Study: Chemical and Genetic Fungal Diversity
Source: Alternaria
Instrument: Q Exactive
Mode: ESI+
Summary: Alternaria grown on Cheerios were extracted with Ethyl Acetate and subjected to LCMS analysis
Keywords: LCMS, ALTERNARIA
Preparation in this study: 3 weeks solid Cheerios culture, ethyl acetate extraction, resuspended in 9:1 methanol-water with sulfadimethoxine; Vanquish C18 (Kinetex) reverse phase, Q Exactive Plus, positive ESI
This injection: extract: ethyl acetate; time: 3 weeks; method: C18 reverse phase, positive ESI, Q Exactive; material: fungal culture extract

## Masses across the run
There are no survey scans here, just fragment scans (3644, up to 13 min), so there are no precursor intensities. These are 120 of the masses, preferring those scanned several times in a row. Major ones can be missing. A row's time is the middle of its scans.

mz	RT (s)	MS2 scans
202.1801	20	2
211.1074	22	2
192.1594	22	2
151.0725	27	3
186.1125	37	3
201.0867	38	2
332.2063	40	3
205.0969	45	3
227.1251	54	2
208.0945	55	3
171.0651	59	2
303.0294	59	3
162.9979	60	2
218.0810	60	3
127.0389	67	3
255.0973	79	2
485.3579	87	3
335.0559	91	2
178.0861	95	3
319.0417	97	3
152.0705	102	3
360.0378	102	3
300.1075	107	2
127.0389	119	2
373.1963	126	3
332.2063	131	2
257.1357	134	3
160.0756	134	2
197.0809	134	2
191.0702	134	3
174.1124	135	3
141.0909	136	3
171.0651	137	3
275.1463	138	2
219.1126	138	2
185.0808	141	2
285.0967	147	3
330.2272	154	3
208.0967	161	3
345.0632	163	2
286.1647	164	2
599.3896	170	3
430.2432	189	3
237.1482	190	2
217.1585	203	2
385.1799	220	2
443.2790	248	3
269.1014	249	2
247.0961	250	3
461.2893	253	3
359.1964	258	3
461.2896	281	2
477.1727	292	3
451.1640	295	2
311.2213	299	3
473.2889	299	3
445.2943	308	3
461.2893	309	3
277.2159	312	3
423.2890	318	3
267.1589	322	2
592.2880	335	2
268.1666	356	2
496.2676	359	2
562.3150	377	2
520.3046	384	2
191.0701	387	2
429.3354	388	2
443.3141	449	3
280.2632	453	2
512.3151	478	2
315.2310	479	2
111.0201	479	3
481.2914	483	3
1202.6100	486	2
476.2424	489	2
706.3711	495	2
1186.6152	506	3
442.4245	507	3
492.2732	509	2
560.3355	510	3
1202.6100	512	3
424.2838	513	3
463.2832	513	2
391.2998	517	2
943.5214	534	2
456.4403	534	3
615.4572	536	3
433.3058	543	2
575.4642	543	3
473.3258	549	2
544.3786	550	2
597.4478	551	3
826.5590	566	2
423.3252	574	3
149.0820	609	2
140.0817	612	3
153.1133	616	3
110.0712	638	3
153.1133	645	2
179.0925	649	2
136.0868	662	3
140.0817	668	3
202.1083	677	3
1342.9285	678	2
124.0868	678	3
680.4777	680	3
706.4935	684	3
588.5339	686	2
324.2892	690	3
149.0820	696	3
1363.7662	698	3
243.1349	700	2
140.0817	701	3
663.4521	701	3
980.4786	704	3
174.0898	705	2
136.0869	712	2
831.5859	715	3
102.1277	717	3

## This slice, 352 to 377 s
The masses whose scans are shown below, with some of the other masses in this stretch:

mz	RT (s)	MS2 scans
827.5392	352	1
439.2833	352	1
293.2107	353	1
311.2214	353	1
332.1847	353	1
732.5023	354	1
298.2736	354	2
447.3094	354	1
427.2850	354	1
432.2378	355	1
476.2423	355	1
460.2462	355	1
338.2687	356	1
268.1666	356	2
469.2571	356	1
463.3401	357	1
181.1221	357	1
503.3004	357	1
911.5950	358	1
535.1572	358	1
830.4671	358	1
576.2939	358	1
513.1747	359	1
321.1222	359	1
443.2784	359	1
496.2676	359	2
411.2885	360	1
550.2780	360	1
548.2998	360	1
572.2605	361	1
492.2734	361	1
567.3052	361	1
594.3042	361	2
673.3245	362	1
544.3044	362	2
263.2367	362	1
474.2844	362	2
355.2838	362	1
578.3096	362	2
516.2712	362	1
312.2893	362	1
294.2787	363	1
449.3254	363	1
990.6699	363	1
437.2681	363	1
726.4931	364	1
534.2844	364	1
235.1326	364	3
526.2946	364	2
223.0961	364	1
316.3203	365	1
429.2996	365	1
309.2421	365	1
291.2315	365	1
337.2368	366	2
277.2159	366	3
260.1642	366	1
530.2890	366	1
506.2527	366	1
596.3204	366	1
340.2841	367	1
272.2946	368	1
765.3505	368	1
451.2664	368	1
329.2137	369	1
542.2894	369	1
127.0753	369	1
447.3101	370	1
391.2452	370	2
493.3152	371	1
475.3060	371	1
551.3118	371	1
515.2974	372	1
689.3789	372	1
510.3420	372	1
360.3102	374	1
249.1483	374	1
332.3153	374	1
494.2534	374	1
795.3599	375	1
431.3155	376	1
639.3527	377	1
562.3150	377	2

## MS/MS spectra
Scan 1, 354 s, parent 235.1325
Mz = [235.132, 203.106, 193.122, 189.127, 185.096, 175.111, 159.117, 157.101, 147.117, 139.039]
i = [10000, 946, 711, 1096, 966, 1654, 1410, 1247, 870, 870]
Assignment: Ion formula C14H19O3+; adduct and structure open.
Peak formulas, by exact mass: 139.039 C7H7O3+ (C7H12 lost); 147.117 C11H15+ (C3H4O3 lost); 157.101 C12H13+ (C2H6O3 lost); 159.117 C12H15+ (C2H4O3 lost); 175.111 C12H15O+ (C2H4O2 lost); 185.096 C13H13O+; 189.127 C13H17O+ (CH2O2 lost); 193.122 C12H17O2+ (C2H2O lost); 203.106 C13H15O2+ (CH4O lost); 235.132 C14H19O3+ (precursor)

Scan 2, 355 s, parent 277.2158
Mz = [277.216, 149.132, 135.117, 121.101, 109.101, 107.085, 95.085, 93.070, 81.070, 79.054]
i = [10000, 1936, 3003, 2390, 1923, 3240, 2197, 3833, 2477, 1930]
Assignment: Ion formula C18H29O2+; adduct and structure open.
Peak formulas, by exact mass: 79.054 C6H7+ (C12H22O2 lost); 81.070 C6H9+ (C12H20O2 lost); 93.070 C7H9+ (C11H20O2 lost); 95.085 C7H11+ (C11H18O2 lost); 107.085 C8H11+ (C10H18O2 lost); 109.101 C8H13+ (C10H16O2 lost); 135.117 C10H15+ (C8H14O2 lost); 149.132 C11H17+ (C7H12O2 lost); 277.216 C18H29O2+ (precursor)

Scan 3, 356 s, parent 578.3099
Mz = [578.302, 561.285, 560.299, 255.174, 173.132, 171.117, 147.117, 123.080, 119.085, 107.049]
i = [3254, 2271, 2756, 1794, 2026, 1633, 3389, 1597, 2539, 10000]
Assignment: Losses from the precursor: H2O to 560.299. Candidate ion formulas, none certain: C34H44NO7+ 0.65; C27H49NO10P+ 0.34. Assuming C34H44NO7+: peaks explained: 561.285 C34H41O7+, 560.299 C34H42NO6+, 255.174 C18H23O+, 173.132 C13H17+, 171.117 C13H15+, 147.117 C11H15+, 123.080 C8H11O+, 119.085 C9H11+, 107.049 C7H7O+.

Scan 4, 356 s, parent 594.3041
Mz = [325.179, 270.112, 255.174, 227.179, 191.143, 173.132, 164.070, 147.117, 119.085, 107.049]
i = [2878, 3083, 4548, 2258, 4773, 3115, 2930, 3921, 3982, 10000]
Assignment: Candidate ion formulas, none certain: C34H44NO8+ 0.51; C26H48N3O10S+ 0.27. Assuming C34H44NO8+: assigned product ions: 325.179 C21H25O3+, 270.112 C16H16NO3+, 255.174 C18H23O+, 227.179 C17H23+, 191.143 C13H19O+, 173.132 C13H17+, 164.070 C9H10NO2+, 147.117 C11H15+, 119.085 C9H11+, 107.049 C7H7O+.

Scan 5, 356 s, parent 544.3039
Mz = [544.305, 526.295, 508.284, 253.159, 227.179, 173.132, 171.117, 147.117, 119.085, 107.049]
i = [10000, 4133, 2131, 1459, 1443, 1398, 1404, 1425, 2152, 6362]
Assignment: Ion C34H42NO5+, likely [M+H]+ of C34H41NO5; structure open.
Candidates for C34H41NO5 [M+H]+, with the chance of each: 0.13 Phomapyrrolidone C, CC1=CC2(C)C(=C(C)C3C4CC(C)CC(C)C4C4Oc5ccc(cc5)CC5(O)N=C(O)C6(OC56)C(=O)C2C43)C1C; 0.87 not listed
Peak formulas, by exact mass: 107.049 C7H7O+; 119.085 C9H11+; 147.117 C11H15+; 171.117 C13H15+; 173.132 C13H17+; 227.179 C17H23+; 253.159 C18H21O+; 508.284 C34H38NO3+ (2 H2O lost); 526.295 C34H40NO4+ (H2O lost); 544.305 C34H42NO5+ (precursor)

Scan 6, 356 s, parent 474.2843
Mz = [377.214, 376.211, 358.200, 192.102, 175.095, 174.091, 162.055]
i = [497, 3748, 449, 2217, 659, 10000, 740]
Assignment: Best ion formula, uncertain: C27H40NO6+. This ion alone may not settle the call.
Peak formulas, by exact mass: 162.055 C9H8NO2+; 174.091 C11H12NO+; 192.102 C11H14NO2+; 358.200 C21H28NO4+ (C6H12O2 lost); 376.211 C21H30NO5+ (C6H10O lost)

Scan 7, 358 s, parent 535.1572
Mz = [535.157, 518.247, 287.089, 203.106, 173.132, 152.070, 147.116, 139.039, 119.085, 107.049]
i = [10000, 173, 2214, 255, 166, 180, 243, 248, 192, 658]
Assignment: By mass alone: 173.132 C13H17+, 152.070 C8H10NO2+, 147.116 C11H15+, 139.039 C7H7O3+, 119.085 C9H11+, 107.049 C7H7O+.

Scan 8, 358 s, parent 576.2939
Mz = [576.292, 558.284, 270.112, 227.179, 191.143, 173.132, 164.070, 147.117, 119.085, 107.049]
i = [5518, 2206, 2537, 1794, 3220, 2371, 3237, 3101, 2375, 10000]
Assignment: Losses from the precursor: H2O to 558.284. Candidate ion formulas, none certain: C34H42NO7+ 0.60; C27H47NO10P+ 0.27; C26H46N3O9S+ 0.10. Assuming C34H42NO7+: assigned product ions: 558.284 C34H40NO6+, 270.112 C16H16NO3+, 227.179 C17H23+, 191.143 C13H19O+, 173.132 C13H17+, 164.070 C9H10NO2+, 147.117 C11H15+, 119.085 C9H11+, 107.049 C7H7O+.

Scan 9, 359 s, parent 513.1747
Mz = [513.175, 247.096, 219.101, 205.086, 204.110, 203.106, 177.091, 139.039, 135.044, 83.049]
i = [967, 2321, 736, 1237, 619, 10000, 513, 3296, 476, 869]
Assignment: Best ion formula, uncertain: C27H29O10+.
Peak formulas, by exact mass: 83.049 C5H7O+; 135.044 C8H7O2+; 139.039 C7H7O3+; 177.091 C11H13O2+; 203.106 C13H15O2+; 205.086 C12H13O3+; 219.101 C13H15O3+; 247.096 C14H15O4+; 513.175 C27H29O10+ (precursor)

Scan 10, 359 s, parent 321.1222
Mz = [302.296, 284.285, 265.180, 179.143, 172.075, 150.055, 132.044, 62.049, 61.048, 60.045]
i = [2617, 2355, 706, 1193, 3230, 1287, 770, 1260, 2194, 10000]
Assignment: By mass alone: 60.045 C2H6NO+.

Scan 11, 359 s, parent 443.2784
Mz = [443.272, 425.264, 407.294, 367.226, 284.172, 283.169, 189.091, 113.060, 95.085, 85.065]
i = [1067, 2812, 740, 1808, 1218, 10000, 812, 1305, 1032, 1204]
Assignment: Ion C27H39O5+, likely [M+H]+ of C27H38O5; structure open.
Peak formulas, by exact mass: 85.065 C5H9O+; 95.085 C7H11+; 113.060 C6H9O2+; 189.091 C12H13O2+; 283.169 C19H23O2+ (C8H16O3 lost); 367.226 C24H31O3+ (C3H8O2 lost)

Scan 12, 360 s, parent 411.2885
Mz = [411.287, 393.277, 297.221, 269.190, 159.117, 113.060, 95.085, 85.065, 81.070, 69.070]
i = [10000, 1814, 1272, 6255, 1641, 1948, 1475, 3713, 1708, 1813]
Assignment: Ion formula C27H39O3+; adduct and structure open.
Peak formulas, by exact mass: 69.070 C5H9+; 81.070 C6H9+; 85.065 C5H9O+; 95.085 C7H11+; 113.060 C6H9O2+; 159.117 C12H15+; 269.190 C19H25O+ (C8H14O2 lost); 297.221 C21H29O+ (C6H10O2 lost); 411.287 C27H39O3+ (precursor)

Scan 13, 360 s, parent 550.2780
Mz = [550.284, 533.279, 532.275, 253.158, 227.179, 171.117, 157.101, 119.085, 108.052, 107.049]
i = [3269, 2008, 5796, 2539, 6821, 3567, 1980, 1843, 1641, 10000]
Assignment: Best ion formula, uncertain: C32H40NO7+. This ion alone may not settle the call.
Peak formulas, by exact mass: 107.049 C7H7O+; 119.085 C9H11+; 157.101 C12H13+; 171.117 C13H15+; 227.179 C17H23+; 253.158 C18H21O+; 550.284 C32H40NO7+ (precursor)

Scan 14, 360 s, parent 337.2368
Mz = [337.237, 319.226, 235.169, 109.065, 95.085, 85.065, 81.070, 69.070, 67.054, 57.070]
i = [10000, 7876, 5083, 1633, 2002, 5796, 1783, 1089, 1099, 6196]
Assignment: Ion formula C20H33O4+; adduct and structure open.
Peak formulas, by exact mass: 57.070 C4H9+; 67.054 C5H7+; 69.070 C5H9+; 81.070 C6H9+; 85.065 C5H9O+; 95.085 C7H11+; 109.065 C7H9O+; 235.169 C15H23O2+ (C5H10O2 lost); 319.226 C20H31O3+ (H2O lost); 337.237 C20H33O4+ (precursor)

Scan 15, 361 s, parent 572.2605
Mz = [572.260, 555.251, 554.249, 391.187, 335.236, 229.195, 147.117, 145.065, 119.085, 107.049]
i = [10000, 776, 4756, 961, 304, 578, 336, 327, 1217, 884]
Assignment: Best ion formula, uncertain: C32H39NNaO7+. This ion alone may not settle the call.
Peak formulas, by exact mass: 107.049 C7H7O+; 119.085 C9H11+; 145.065 C10H9O+; 147.117 C11H15+; 229.195 C17H25+; 335.236 C24H31O+; 391.187 C23H28NaO4+ (C9H11NO3 lost); 554.249 C32H37NNaO6+ (H2O lost); 572.260 C32H39NNaO7+ (precursor)

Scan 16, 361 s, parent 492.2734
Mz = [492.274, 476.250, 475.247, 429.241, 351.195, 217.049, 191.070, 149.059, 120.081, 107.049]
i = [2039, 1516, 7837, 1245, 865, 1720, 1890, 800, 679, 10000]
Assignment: Ion formula C30H38NO5+; adduct and structure open.
Peak formulas, by exact mass: 107.049 C7H7O+; 120.081 C8H10N+; 149.059 C9H9O2+; 191.070 C11H11O3+; 217.049 C12H9O4+; 351.195 C23H27O3+ (C7H11NO2 lost); 429.241 C29H33O3+ (CH5NO2 lost); 475.247 C30H35O5+ (NH3 lost); 492.274 C30H38NO5+ (precursor)

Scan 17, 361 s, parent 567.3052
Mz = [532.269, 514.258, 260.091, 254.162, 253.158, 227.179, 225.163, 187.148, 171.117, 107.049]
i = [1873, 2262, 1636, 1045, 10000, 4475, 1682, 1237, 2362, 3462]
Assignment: Best ion formula, uncertain: C32H43N2O7+.
Peak formulas, by exact mass: 107.049 C7H7O+; 171.117 C13H15+; 187.148 C14H19+; 225.163 C17H21+; 227.179 C17H23+; 253.158 C18H21O+; 260.091 C14H14NO4+; 514.258 C32H36NO5+ (2 H2O + NH3 lost); 532.269 C32H38NO6+ (H2O + NH3 lost)

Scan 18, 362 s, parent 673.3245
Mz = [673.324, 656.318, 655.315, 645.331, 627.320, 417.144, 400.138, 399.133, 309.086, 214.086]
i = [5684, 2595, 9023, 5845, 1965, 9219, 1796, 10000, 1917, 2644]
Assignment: Level 4: C35H41FN8O5 | [M+H]+.
Peak formulas, by exact mass: 214.086 C13H12NO2+; 309.086 C17H13N2O4+; 627.320 C34H40FN8O3+ (CH2O2 lost); 645.331 C34H42FN8O4+ (CO lost); 655.315 C35H40FN8O4+ (H2O lost); 673.324 C35H42FN8O5+ (precursor)

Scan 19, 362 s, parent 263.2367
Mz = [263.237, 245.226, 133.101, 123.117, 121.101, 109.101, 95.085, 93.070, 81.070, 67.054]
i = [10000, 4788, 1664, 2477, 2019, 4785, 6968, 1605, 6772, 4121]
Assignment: Ion formula C18H31O+; adduct and structure open.
Peak formulas, by exact mass: 67.054 C5H7+ (C13H24O lost); 81.070 C6H9+ (C12H22O lost); 93.070 C7H9+ (C11H22O lost); 95.085 C7H11+ (C11H20O lost); 109.101 C8H13+ (C10H18O lost); 123.117 C9H15+ (C9H16O lost); 133.101 C10H13+ (C8H18O lost); 245.226 C18H29+ (H2O lost); 263.237 C18H31O+ (precursor)

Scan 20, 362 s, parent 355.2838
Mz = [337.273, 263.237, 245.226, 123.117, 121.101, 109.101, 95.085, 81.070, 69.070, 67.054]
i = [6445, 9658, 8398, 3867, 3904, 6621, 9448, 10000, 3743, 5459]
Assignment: Ion C21H39O4+, likely [M+H]+ of C21H38O4; structure open.
Peak formulas, by exact mass: 67.054 C5H7+; 69.070 C5H9+; 81.070 C6H9+; 95.085 C7H11+; 109.101 C8H13+; 123.117 C9H15+; 245.226 C18H29+; 263.237 C18H31O+ (C3H8O3 lost); 337.273 C21H37O3+ (H2O lost)

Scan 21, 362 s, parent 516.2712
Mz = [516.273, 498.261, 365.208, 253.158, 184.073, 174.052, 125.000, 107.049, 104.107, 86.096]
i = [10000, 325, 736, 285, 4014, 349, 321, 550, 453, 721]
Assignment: Best ion formula, uncertain: C25H43NO8P+.
Peak formulas, by exact mass: 86.096 C5H12N+; 104.107 C5H14NO+; 107.049 C7H7O+; 125.000 C2H6O4P+; 174.052 C3H13NO5P+; 184.073 C5H15NO4P+; 253.158 C18H21O+; 365.208 C17H34O6P+ (C8H9NO2 lost); 498.261 C25H41NO7P+ (H2O lost); 516.273 C25H43NO8P+ (precursor)

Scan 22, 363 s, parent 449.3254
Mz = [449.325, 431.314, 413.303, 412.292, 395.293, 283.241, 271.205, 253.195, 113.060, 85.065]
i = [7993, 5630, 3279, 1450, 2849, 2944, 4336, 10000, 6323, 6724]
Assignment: Best ion formula, uncertain: C27H45O5+.
Peak formulas, by exact mass: 85.065 C5H9O+; 113.060 C6H9O2+; 271.205 C19H27O+ (C8H18O4 lost); 283.241 C21H31+ (C6H14O5 lost); 395.293 C27H39O2+ (3 H2O lost); 413.303 C27H41O3+ (2 H2O lost); 431.314 C27H43O4+ (H2O lost); 449.325 C27H45O5+ (precursor)

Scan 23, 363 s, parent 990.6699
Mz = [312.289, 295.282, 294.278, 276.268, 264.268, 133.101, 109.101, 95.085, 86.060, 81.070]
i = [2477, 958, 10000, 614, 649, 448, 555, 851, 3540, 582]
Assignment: By mass alone: 109.101 C8H13+, 95.085 C7H11+, 86.060 C4H8NO+, 81.070 C6H9+.

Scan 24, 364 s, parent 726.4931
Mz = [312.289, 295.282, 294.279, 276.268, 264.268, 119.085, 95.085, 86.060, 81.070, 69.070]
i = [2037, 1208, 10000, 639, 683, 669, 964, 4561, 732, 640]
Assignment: Candidate ion formulas, none certain: C43H68NO8+ 0.79. Assuming C43H68NO8+: peaks explained: 312.289 C19H38NO2+, 294.279 C19H36NO+, 276.268 C19H34N+, 264.268 C18H34N+, 119.085 C9H11+, 95.085 C7H11+, 86.060 C4H8NO+, 81.070 C6H9+, 69.070 C5H9+.

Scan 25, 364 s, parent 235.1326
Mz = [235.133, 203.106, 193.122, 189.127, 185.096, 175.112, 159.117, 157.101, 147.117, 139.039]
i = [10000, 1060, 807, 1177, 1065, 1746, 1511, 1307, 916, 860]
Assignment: Ion formula C14H19O3+; adduct and structure open.
Peak formulas, by exact mass: 139.039 C7H7O3+ (C7H12 lost); 147.117 C11H15+ (C3H4O3 lost); 157.101 C12H13+ (C2H6O3 lost); 159.117 C12H15+ (C2H4O3 lost); 175.112 C12H15O+ (C2H4O2 lost); 185.096 C13H13O+; 189.127 C13H17O+ (CH2O2 lost); 193.122 C12H17O2+ (C2H2O lost); 203.106 C13H15O2+ (CH4O lost); 235.133 C14H19O3+ (precursor)

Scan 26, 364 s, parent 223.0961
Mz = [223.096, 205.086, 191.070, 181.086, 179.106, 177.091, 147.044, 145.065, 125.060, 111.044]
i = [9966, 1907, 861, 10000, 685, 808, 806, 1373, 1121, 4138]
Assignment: Ion formula C12H15O4+; adduct and structure open.
Peak formulas, by exact mass: 111.044 C6H7O2+ (C6H8O2 lost); 125.060 C7H9O2+ (C5H6O2 lost); 145.065 C10H9O+ (C2H6O3 lost); 147.044 C9H7O2+ (C3H8O2 lost); 177.091 C11H13O2+ (CH2O2 lost); 179.106 C11H15O2+ (CO2 lost); 181.086 C10H13O3+ (C2H2O lost); 191.070 C11H11O3+ (CH4O lost); 205.086 C12H13O3+ (H2O lost); 223.096 C12H15O4+ (precursor)

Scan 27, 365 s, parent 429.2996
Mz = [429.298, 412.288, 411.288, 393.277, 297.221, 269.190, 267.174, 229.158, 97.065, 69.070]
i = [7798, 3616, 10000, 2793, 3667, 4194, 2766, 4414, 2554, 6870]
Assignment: Ion formula C27H41O4+; adduct and structure open.
Peak formulas, by exact mass: 69.070 C5H9+; 97.065 C6H9O+; 229.158 C16H21O+; 267.174 C19H23O+ (C8H18O3 lost); 269.190 C19H25O+ (C8H16O3 lost); 297.221 C21H29O+ (C6H12O3 lost); 393.277 C27H37O2+ (2 H2O lost); 411.288 C27H39O3+ (H2O lost); 429.298 C27H41O4+ (precursor)

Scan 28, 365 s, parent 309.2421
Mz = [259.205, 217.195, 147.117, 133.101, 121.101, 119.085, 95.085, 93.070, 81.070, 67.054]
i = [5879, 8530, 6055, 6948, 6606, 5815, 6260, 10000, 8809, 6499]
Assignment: Ion formula C19H33O3+; adduct and structure open.
Peak formulas, by exact mass: 67.054 C5H7+; 81.070 C6H9+; 93.070 C7H9+; 95.085 C7H11+; 119.085 C9H11+ (C10H22O3 lost); 133.101 C10H13+ (C9H20O3 lost); 147.117 C11H15+ (C8H18O3 lost); 217.195 C16H25+ (C3H8O3 lost); 259.205 C18H27O+

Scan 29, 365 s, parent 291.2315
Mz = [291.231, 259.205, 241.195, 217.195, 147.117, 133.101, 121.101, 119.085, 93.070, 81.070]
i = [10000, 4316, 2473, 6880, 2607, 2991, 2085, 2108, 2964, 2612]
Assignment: Ion formula C19H31O2+; adduct and structure open.
Peak formulas, by exact mass: 81.070 C6H9+; 93.070 C7H9+ (C12H22O2 lost); 119.085 C9H11+ (C10H20O2 lost); 133.101 C10H13+ (C9H18O2 lost); 147.117 C11H15+ (C8H16O2 lost); 217.195 C16H25+ (C3H6O2 lost); 241.195 C18H25+; 259.205 C18H27O+ (CH4O lost); 291.231 C19H31O2+ (precursor)

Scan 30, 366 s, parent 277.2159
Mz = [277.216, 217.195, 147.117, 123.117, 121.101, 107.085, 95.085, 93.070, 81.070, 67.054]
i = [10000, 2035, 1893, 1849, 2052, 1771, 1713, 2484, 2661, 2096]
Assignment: Ion formula C18H29O2+; adduct and structure open.
Peak formulas, by exact mass: 67.054 C5H7+; 81.070 C6H9+ (C12H20O2 lost); 93.070 C7H9+ (C11H20O2 lost); 95.085 C7H11+ (C11H18O2 lost); 107.085 C8H11+ (C10H18O2 lost); 123.117 C9H15+ (C9H14O2 lost); 147.117 C11H15+ (C7H14O2 lost); 217.195 C16H25+ (C2H4O2 lost); 277.216 C18H29O2+ (precursor)

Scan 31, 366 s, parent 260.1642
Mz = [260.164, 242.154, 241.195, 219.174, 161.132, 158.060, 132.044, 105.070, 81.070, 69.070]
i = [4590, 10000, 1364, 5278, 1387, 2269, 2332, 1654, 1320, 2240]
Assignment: Ion C16H22NO2+, likely [M+H]+ of C16H21NO2; structure open.
Candidates for C16H21NO2 [M+H]+, with the chance of each: 0.08 3-(3,5-dimethylcyclohexyl)-3-hydroxy-1H-indol-2-one, CC1CC(C)CC(C2(O)C(=O)Nc3ccccc32)C1; 0.05 3-(3-ethylcyclohexyl)-3-hydroxy-1H-indol-2-one, CCC1CCCC(C2(O)C(=O)Nc3ccccc32)C1; 0.03 3-(2-ethylcyclohexyl)-3-hydroxy-1H-indol-2-one, CCC1CCCCC1C1(O)C(=O)Nc2ccccc21; 0.84 not listed
Peak formulas, by exact mass: 69.070 C5H9+ (C11H13NO2 lost); 81.070 C6H9+ (C10H13NO2 lost); 105.070 C8H9+ (C8H13NO2 lost); 132.044 C8H6NO+ (C8H16O lost); 158.060 C10H8NO+ (C6H14O lost); 161.132 C12H17+ (C4H5NO2 lost); 242.154 C16H20NO+ (H2O lost); 260.164 C16H22NO2+ (precursor)

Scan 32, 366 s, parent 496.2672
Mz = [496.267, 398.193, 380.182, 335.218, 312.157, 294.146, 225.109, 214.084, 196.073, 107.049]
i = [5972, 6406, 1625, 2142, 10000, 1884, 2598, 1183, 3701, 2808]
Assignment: By mass alone: 107.049 C7H7O+.

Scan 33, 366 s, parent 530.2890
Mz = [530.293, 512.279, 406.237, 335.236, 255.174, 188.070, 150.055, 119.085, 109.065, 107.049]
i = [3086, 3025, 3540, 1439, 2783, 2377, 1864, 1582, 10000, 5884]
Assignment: Best ion formula, uncertain: C33H40NO5+.
Peak formulas, by exact mass: 107.049 C7H7O+; 109.065 C7H9O+; 119.085 C9H11+; 150.055 C8H8NO2+; 188.070 C11H10NO2+; 255.174 C18H23O+; 335.236 C24H31O+ (C9H9NO4 lost); 406.237 C26H32NO3+ (C7H8O2 lost); 512.279 C33H38NO4+ (H2O lost); 530.293 C33H40NO5+ (precursor)

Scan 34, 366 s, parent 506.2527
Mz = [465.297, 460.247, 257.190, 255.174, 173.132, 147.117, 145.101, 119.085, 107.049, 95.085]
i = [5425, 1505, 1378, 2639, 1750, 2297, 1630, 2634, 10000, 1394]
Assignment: Best ion formula, uncertain: C30H36NO6+.
Peak formulas, by exact mass: 95.085 C7H11+; 107.049 C7H7O+; 119.085 C9H11+; 145.101 C11H13+; 147.117 C11H15+; 173.132 C13H17+; 255.174 C18H23O+; 257.190 C18H25O+; 460.247 C29H34NO4+ (CH2O2 lost)

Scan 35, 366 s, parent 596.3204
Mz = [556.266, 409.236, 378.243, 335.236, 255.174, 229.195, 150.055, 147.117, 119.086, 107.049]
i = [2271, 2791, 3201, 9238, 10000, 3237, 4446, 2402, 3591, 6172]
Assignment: By mass alone: 147.117 C11H15+, 119.086 C9H11+, 107.049 C7H7O+.

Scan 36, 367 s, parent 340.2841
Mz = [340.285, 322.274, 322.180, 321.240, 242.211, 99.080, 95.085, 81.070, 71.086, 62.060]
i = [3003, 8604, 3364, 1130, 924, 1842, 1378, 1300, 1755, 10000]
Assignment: Ion C20H38NO3+, likely [M+H]+ of C20H37NO3; structure open.
Peak formulas, by exact mass: 62.060 C2H8NO+; 71.086 C5H11+; 81.070 C6H9+; 95.085 C7H11+; 99.080 C6H11O+; 242.211 C14H28NO2+ (C6H10O lost); 322.274 C20H36NO2+ (H2O lost); 340.285 C20H38NO3+ (precursor)

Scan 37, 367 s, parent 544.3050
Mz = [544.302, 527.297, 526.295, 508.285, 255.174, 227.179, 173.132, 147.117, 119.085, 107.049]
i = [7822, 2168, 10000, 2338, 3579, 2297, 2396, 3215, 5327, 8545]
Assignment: Ion formula C34H42NO5+; adduct and structure open.
Peak formulas, by exact mass: 107.049 C7H7O+; 119.085 C9H11+; 147.117 C11H15+; 173.132 C13H17+; 227.179 C17H23+; 255.174 C18H23O+; 508.285 C34H38NO3+ (2 H2O lost); 526.295 C34H40NO4+ (H2O lost); 544.302 C34H42NO5+ (precursor)

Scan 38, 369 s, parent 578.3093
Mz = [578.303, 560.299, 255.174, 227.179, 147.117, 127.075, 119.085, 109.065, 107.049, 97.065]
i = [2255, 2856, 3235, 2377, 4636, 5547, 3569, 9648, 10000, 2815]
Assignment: Losses from the precursor: H2O to 560.299. Candidate ion formulas, none certain: C34H44NO7+ 0.75. Assuming C34H44NO7+: fragment formulas: 560.299 C34H42NO6+, 255.174 C18H23O+, 227.179 C17H23+, 147.117 C11H15+, 127.075 C7H11O2+, 119.085 C9H11+, 109.065 C7H9O+, 107.049 C7H7O+, 97.065 C6H9O+.

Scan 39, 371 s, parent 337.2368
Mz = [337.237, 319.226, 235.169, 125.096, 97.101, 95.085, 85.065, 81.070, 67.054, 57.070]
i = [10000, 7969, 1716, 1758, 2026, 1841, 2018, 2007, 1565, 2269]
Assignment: Ion C20H33O4+, likely [M+H]+ of C20H32O4; structure open.
Peak formulas, by exact mass: 57.070 C4H9+; 67.054 C5H7+; 81.070 C6H9+; 85.065 C5H9O+; 95.085 C7H11+; 97.101 C7H13+; 125.096 C8H13O+; 235.169 C15H23O2+ (C5H10O2 lost); 319.226 C20H31O3+ (H2O lost); 337.237 C20H33O4+ (precursor)

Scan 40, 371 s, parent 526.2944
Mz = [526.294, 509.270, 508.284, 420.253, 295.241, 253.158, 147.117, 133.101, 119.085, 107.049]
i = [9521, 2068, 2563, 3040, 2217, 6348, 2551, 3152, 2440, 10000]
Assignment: Ion formula C34H40NO4+; adduct and structure open. This ion alone may not settle the call.
Peak formulas, by exact mass: 107.049 C7H7O+; 119.085 C9H11+; 133.101 C10H13+; 147.117 C11H15+; 253.158 C18H21O+; 295.241 C22H31+; 420.253 C27H34NO3+ (C7H6O lost); 508.284 C34H38NO3+ (H2O lost); 509.270 C34H37O4+ (NH3 lost); 526.294 C34H40NO4+ (precursor)

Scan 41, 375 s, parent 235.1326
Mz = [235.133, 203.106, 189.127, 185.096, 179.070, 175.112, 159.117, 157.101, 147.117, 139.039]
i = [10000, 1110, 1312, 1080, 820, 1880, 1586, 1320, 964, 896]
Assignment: Ion formula C14H19O3+; adduct and structure open. Class: Pyrans.
Peak formulas, by exact mass: 139.039 C7H7O3+ (C7H12 lost); 147.117 C11H15+ (C3H4O3 lost); 157.101 C12H13+ (C2H6O3 lost); 159.117 C12H15+ (C2H4O3 lost); 175.112 C12H15O+ (C2H4O2 lost); 179.070 C10H11O3+ (C4H8 lost); 185.096 C13H13O+; 189.127 C13H17O+ (CH2O2 lost); 203.106 C13H15O2+ (CH4O lost); 235.133 C14H19O3+ (precursor)

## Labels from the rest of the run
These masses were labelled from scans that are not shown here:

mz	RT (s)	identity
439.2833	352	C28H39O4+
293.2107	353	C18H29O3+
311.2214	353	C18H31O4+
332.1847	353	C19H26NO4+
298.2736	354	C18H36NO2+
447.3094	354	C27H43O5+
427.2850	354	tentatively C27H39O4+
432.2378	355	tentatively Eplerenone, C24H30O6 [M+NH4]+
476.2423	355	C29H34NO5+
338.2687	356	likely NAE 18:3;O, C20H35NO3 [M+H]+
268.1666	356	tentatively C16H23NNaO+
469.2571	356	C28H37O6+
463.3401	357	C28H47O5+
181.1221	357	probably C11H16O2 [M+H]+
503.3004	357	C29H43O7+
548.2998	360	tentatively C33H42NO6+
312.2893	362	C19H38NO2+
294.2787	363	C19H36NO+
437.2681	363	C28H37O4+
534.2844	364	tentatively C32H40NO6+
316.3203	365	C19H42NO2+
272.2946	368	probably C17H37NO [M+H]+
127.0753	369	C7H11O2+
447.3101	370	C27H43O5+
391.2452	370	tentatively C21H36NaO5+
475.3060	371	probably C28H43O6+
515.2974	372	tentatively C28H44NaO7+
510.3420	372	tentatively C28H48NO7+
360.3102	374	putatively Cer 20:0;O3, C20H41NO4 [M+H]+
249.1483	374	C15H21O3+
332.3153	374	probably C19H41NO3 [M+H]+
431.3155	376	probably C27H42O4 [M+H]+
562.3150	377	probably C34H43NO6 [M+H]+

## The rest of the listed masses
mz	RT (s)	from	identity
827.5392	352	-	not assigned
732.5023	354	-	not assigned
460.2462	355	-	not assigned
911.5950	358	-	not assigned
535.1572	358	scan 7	not assigned
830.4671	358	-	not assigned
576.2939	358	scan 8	not assigned
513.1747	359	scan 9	tentatively C27H29O10+
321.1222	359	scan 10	not assigned
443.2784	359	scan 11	probably C27H38O5 [M+H]+
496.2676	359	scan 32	not assigned
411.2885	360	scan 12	C27H39O3+
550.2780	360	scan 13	tentatively C32H40NO7+
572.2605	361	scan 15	tentatively C32H39NNaO7+
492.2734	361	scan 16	C30H38NO5+
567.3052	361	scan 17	tentatively C32H43N2O7+
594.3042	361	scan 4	not assigned
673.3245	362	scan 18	probably C35H41FN8O5 [M+H]+
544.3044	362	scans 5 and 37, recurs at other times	probably C34H41NO5 [M+H]+ (perhaps background, or a peak's tail)
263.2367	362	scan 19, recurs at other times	C18H31O+ (perhaps background, or a peak's tail)
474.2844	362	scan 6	tentatively C27H40NO6+
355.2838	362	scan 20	probably C21H38O4 [M+H]+
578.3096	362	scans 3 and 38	not assigned
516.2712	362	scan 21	tentatively C25H43NO8P+
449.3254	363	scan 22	tentatively C27H45O5+
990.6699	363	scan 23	not assigned
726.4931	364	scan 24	not assigned
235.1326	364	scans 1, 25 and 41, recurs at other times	C14H19O3+ (perhaps background, or a peak's tail)
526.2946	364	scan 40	probably C34H40NO4+
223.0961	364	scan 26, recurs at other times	C12H15O4+ (perhaps background, or a peak's tail)
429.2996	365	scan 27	C27H41O4+
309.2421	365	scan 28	C19H33O3+
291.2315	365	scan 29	C19H31O2+
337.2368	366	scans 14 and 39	probably C20H32O4 [M+H]+
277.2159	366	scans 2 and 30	C18H29O2+
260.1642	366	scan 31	probably C16H21NO2 [M+H]+
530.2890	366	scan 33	tentatively C33H40NO5+
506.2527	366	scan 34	tentatively C30H36NO6+
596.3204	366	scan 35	not assigned
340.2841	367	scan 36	probably C20H37NO3 [M+H]+
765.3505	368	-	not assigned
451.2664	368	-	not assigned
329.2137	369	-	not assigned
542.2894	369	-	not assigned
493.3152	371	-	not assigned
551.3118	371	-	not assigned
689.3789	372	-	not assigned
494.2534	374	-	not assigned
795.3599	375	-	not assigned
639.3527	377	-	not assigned